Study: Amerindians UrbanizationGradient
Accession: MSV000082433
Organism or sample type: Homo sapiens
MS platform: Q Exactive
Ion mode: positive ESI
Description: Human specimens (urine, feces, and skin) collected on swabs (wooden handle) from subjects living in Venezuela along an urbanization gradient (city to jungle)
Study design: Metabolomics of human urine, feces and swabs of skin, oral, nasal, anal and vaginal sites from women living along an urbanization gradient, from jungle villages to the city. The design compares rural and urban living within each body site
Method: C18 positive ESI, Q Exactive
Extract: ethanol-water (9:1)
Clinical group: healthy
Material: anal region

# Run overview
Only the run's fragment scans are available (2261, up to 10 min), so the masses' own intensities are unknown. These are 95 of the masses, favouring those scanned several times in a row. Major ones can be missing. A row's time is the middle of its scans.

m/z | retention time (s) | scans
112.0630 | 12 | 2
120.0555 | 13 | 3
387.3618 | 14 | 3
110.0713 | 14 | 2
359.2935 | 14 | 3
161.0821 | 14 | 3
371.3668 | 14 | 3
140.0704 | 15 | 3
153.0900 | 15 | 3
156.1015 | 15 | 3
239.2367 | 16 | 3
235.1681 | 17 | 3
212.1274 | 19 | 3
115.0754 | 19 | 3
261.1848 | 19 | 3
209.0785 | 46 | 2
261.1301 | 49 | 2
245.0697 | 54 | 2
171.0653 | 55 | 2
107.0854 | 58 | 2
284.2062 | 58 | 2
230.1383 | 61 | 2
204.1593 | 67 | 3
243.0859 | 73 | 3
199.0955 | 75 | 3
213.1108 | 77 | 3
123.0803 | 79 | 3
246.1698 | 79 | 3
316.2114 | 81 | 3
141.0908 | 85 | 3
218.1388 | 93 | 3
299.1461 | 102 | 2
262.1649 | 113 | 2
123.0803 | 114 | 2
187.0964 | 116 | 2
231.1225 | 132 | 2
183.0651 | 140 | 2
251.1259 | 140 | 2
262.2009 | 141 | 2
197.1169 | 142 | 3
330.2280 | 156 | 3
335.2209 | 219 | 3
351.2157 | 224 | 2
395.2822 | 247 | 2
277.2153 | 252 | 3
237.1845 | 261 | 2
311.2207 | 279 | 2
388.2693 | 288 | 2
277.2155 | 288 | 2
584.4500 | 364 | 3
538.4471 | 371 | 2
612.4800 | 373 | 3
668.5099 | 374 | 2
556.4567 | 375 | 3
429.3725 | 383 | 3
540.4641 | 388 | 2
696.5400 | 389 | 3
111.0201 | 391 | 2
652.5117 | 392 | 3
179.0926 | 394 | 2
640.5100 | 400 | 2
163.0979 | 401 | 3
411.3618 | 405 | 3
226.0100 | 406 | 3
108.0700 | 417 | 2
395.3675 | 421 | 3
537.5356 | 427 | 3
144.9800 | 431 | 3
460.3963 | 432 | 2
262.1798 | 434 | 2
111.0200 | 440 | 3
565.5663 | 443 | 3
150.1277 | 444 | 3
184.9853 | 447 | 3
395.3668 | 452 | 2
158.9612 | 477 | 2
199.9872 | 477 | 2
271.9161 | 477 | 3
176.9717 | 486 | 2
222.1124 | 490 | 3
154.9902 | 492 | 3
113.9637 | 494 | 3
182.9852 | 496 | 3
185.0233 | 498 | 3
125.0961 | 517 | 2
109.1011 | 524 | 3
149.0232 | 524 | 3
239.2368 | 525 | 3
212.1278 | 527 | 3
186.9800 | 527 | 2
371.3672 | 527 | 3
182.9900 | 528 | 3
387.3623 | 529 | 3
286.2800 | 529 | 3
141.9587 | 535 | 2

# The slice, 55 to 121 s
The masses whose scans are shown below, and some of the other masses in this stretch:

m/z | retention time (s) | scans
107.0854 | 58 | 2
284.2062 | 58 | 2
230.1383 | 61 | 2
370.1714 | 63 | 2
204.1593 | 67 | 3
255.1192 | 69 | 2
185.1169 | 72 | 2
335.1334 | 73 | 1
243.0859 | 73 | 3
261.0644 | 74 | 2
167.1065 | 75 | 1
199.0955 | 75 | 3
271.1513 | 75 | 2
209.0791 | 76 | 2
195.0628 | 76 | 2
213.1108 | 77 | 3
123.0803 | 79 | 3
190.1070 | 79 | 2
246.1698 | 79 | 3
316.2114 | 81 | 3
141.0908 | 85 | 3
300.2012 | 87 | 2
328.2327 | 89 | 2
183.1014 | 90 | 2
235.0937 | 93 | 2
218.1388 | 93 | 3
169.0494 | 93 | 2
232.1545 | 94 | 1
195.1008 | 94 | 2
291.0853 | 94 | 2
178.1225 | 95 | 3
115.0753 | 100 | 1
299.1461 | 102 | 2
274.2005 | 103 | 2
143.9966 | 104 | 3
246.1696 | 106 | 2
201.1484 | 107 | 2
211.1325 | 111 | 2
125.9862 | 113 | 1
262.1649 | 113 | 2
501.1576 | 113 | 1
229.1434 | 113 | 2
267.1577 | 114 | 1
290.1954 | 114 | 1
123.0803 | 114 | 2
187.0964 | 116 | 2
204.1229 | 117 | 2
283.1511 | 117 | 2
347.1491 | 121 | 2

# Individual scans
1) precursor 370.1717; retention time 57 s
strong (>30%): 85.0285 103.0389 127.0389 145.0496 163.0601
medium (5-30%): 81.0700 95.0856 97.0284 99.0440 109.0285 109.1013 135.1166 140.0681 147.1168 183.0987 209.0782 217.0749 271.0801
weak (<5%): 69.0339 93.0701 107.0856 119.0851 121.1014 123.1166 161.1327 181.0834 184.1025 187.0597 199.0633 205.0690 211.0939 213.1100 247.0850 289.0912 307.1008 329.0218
C14H28NO10+; most likely C14H24O10 as [M+NH4]+. No structure assigned. Confidence 0.96. Likely class: Saccharolipids.
Candidates for C14H24O10 [M+NH4]+, with the chance of each:
- CCOC1OC(COC(=O)CC(C)(O)CC(=O)O)C(O)C(O)C1O: 0.23
- CCOC1OC(CO)C(OC(=O)CC(C)(O)CC(=O)O)C(O)C1O: 0.07
- something else: 0.70

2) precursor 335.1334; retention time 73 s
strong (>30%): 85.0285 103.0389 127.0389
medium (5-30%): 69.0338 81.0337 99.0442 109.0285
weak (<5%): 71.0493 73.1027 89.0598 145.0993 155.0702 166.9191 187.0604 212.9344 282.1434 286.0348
Composition C14H23O9+; not identified further. Confidence 0.99.

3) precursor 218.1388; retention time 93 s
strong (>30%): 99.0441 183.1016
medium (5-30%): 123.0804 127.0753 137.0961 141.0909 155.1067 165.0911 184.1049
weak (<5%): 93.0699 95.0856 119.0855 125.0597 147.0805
C10H20NO4+; most likely C10H16O4 as [M+NH4]+. No structure assigned. Confidence 0.99.
Candidates for C10H16O4 [M+NH4]+, with the chance of each:
- 6,9-dioxo-decanoic acid, CC(=O)CCC(=O)CCCCC(=O)O: 0.18
- something else: 0.82

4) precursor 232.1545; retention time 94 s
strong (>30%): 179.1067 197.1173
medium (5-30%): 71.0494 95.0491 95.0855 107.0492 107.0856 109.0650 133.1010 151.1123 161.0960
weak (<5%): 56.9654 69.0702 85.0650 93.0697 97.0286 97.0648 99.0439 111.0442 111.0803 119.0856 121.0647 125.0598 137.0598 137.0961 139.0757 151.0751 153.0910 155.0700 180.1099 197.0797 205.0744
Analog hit: a known compound | CC(C)(O)C1CC=C(CCO)C(O)C1 | [M+NH4]+ | delta +13.9793 | +O -H2. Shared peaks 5, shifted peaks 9. That gives C11H18O4 ([M+NH4]+). The link is tentative.

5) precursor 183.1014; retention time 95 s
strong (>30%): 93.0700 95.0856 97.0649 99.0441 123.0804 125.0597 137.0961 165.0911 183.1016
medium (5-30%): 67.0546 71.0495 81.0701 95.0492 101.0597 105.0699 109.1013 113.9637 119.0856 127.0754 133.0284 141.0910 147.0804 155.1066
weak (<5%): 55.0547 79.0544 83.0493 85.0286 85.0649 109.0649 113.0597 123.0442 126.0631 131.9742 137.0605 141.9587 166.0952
Composition C10H15O3+; not identified further. Confidence 1.00.

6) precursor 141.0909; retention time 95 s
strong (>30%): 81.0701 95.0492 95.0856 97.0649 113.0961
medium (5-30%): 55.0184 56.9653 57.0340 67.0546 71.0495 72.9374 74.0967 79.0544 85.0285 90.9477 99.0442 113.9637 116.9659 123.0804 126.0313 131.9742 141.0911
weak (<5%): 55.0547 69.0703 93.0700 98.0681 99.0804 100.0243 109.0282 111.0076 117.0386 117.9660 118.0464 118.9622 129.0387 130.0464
Composition C8H13O2+; not identified further. Confidence 0.99.
Candidates for C8H12O2 [M+H]+, with the chance of each:
- CCCC=CC(=O)CC=O (in silico): 0.06
- 5-oxooct-6-enal, CC=CC(=O)CCCC=O: 0.04
- something else: 0.90

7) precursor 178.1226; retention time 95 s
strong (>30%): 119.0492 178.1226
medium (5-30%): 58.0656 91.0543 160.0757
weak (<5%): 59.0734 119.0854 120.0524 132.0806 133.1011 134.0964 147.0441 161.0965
Composition C11H16NO+; not identified further. Confidence 1.00.
Candidates for C11H16NO [M]+, with the chance of each:
- (2-formylphenyl)methyl-trimethylazanium, C[N+](C)(C)Cc1ccccc1C=O: 0.16
- trimethyl(phenacyl)azanium, C[N+](C)(C)CC(=O)c1ccccc1: 0.09
- (3-formylphenyl)methyl-trimethylazanium, C[N+](C)(C)Cc1cccc(C=O)c1: 0.06
- something else: 0.69

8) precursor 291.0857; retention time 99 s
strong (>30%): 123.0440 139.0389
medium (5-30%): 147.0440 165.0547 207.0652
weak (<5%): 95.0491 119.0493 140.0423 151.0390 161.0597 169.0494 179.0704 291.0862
epicatechin, C15H14O6, [M+H]+, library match (level 2). SMILES Oc1cc(O)c2c(c1)OC(c1ccc(O)c(O)c1)C(O)C2 Alternative with the same formula: 3`,4,4`,5,7-Pentahydroxyflavan (Oc1cc(O)c2c(c1)OC(c1ccc(O)c(O)c1)CC2O). Belongs to Phenylpropanoids and polyketides > Flavonoids.

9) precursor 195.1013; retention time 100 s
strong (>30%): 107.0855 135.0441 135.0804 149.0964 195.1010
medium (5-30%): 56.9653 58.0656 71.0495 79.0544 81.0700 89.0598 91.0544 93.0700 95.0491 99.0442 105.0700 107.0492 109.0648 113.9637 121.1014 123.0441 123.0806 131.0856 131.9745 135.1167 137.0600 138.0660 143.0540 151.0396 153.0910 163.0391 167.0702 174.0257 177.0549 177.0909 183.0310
Composition C11H15O3+; not identified further. Confidence 1.00.

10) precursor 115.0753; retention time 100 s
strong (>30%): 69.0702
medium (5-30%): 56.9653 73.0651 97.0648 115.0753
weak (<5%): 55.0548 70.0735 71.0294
C6H11O2+; most likely C6H10O2 as [M+H]+. No structure assigned. Confidence 0.96. Likely class: Lactones.
Candidates for C6H10O2 [M+H]+, with the chance of each:
- Caprolactone, O=C1CCCCCO1: 0.26
- 5-Hexanolide, CC1CCCC(=O)O1: 0.05
- Gamma-Caprolactone, CCC1CCC(=O)O1: 0.04
- something else: 0.65

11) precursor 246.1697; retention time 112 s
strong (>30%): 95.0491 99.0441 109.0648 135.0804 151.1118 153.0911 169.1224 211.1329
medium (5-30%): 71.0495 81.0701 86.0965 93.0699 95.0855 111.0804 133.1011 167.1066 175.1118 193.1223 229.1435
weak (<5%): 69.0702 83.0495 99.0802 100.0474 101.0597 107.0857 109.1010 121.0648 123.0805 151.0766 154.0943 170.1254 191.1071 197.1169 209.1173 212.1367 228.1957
Composition C12H24NO4+; not identified further. Confidence 1.00.

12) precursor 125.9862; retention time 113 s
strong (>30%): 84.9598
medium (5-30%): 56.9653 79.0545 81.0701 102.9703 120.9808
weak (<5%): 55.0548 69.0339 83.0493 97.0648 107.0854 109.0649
Probably not a sample metabolite as such: calcium adduct ion, CaC3H4NO2+. Confidence 0.65.

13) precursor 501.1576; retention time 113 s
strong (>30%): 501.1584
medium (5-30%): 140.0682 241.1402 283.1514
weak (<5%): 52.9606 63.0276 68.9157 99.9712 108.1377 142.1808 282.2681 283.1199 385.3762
Tentative composition C20H30NaO13+. A better scan would help confirm this.

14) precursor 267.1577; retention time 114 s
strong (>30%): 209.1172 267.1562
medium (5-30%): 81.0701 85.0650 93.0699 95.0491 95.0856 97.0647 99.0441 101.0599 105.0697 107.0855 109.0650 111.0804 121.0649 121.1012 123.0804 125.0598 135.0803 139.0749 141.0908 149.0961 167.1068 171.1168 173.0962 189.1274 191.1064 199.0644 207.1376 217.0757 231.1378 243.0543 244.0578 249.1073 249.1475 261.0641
C15H23O4+; most likely C15H22O4 as [M+H]+. No structure assigned. Confidence 0.79.

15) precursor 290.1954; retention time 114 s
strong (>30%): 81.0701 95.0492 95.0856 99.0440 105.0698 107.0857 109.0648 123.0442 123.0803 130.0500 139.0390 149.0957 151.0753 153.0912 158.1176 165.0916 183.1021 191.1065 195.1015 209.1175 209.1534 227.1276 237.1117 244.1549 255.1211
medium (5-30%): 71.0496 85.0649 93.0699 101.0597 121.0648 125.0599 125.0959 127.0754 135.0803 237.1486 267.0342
Tentative composition C14H28NO5+. A better scan would help confirm this. Confidence 0.74.

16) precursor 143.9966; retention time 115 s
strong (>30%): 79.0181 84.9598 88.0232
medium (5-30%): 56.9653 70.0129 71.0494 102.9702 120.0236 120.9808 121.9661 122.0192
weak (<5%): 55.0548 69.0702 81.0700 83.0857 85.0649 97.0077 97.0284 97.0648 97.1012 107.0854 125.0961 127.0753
Reads as inorganic or metal-containing ion. A better scan would help confirm this. Confidence 0.78.

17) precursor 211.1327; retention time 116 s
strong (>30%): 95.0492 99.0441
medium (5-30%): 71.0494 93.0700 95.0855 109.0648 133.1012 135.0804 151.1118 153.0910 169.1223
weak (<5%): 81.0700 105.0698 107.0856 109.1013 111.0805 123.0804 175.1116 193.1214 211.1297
Composition C12H19O3+; not identified further. Confidence 1.00.

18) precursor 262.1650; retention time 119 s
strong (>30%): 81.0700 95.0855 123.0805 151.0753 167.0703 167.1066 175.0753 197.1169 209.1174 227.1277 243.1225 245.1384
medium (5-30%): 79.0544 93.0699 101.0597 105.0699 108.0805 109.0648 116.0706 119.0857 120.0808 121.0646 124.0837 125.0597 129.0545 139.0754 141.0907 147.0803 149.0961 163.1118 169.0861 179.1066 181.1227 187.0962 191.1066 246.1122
Composition C12H24NO5+; not identified further. Confidence 1.00.

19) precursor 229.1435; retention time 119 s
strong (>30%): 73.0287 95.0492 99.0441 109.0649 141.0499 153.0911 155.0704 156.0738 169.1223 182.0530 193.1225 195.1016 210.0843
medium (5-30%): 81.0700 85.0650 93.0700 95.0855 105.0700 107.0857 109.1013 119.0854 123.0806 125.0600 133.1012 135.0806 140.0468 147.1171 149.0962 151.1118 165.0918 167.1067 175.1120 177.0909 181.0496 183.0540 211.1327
C12H21O4+; most likely C12H20O4 as [M+H]+. No structure assigned. Confidence 0.96.

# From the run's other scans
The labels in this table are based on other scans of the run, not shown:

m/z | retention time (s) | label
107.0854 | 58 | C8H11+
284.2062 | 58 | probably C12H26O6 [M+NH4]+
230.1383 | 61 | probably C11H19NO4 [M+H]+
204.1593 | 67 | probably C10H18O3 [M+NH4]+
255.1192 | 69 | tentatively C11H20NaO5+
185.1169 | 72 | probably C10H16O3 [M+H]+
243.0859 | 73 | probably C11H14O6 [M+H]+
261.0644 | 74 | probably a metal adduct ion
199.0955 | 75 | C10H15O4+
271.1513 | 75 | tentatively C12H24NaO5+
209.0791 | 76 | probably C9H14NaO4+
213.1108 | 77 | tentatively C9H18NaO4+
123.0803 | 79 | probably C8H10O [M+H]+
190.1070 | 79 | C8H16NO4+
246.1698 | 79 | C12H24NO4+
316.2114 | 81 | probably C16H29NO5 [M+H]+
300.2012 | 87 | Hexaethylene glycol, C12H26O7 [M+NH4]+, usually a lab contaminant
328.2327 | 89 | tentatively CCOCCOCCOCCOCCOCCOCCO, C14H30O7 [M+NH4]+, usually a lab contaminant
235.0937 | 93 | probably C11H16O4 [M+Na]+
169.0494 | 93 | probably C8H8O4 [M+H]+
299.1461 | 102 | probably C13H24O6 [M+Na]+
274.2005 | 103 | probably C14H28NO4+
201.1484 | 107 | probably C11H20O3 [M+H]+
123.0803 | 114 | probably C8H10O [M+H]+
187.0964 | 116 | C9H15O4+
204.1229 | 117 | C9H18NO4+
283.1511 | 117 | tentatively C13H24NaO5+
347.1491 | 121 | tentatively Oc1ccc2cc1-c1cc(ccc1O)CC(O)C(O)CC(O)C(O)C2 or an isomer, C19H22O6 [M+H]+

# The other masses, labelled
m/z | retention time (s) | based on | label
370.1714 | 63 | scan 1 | probably C14H24O10 [M+NH4]+
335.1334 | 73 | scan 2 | C14H23O9+
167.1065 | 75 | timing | probably [M+H-H2O]+ of the molecule that gives 185.1169 (C10H16O3)
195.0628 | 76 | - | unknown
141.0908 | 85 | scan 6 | C8H13O2+
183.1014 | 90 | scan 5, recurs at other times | C10H15O3+ (perhaps background, or a peak's tail)
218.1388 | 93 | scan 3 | probably C10H16O4 [M+NH4]+
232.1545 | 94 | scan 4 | probably C11H18O4 [M+NH4]+
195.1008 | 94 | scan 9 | C11H15O3+
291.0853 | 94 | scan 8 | putatively epicatechin or an isomer, C15H14O6 [M+H]+
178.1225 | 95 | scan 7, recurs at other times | C11H16NO+ (perhaps background, or a peak's tail)
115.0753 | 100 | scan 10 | probably C6H10O2 [M+H]+
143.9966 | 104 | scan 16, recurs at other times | probably an inorganic or metal-containing ion (perhaps background, or a peak's tail)
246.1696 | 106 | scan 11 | C12H24NO4+
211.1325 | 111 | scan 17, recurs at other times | C12H19O3+ (perhaps background, or a peak's tail)
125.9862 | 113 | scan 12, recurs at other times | probably a calcium adduct ion (perhaps background, or a peak's tail)
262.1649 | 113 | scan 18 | C12H24NO5+
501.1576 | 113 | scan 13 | tentatively C20H30NaO13+
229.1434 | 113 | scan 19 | probably C12H20O4 [M+H]+
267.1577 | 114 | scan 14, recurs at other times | probably C15H22O4 [M+H]+ (perhaps background, or a peak's tail)
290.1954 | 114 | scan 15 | tentatively C14H28NO5+

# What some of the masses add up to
- At 72 s, 2 masses probably come from one molecule, C10H16O3: 185.1169 [M+H]+ and 167.1065 [M+H-H2O]+.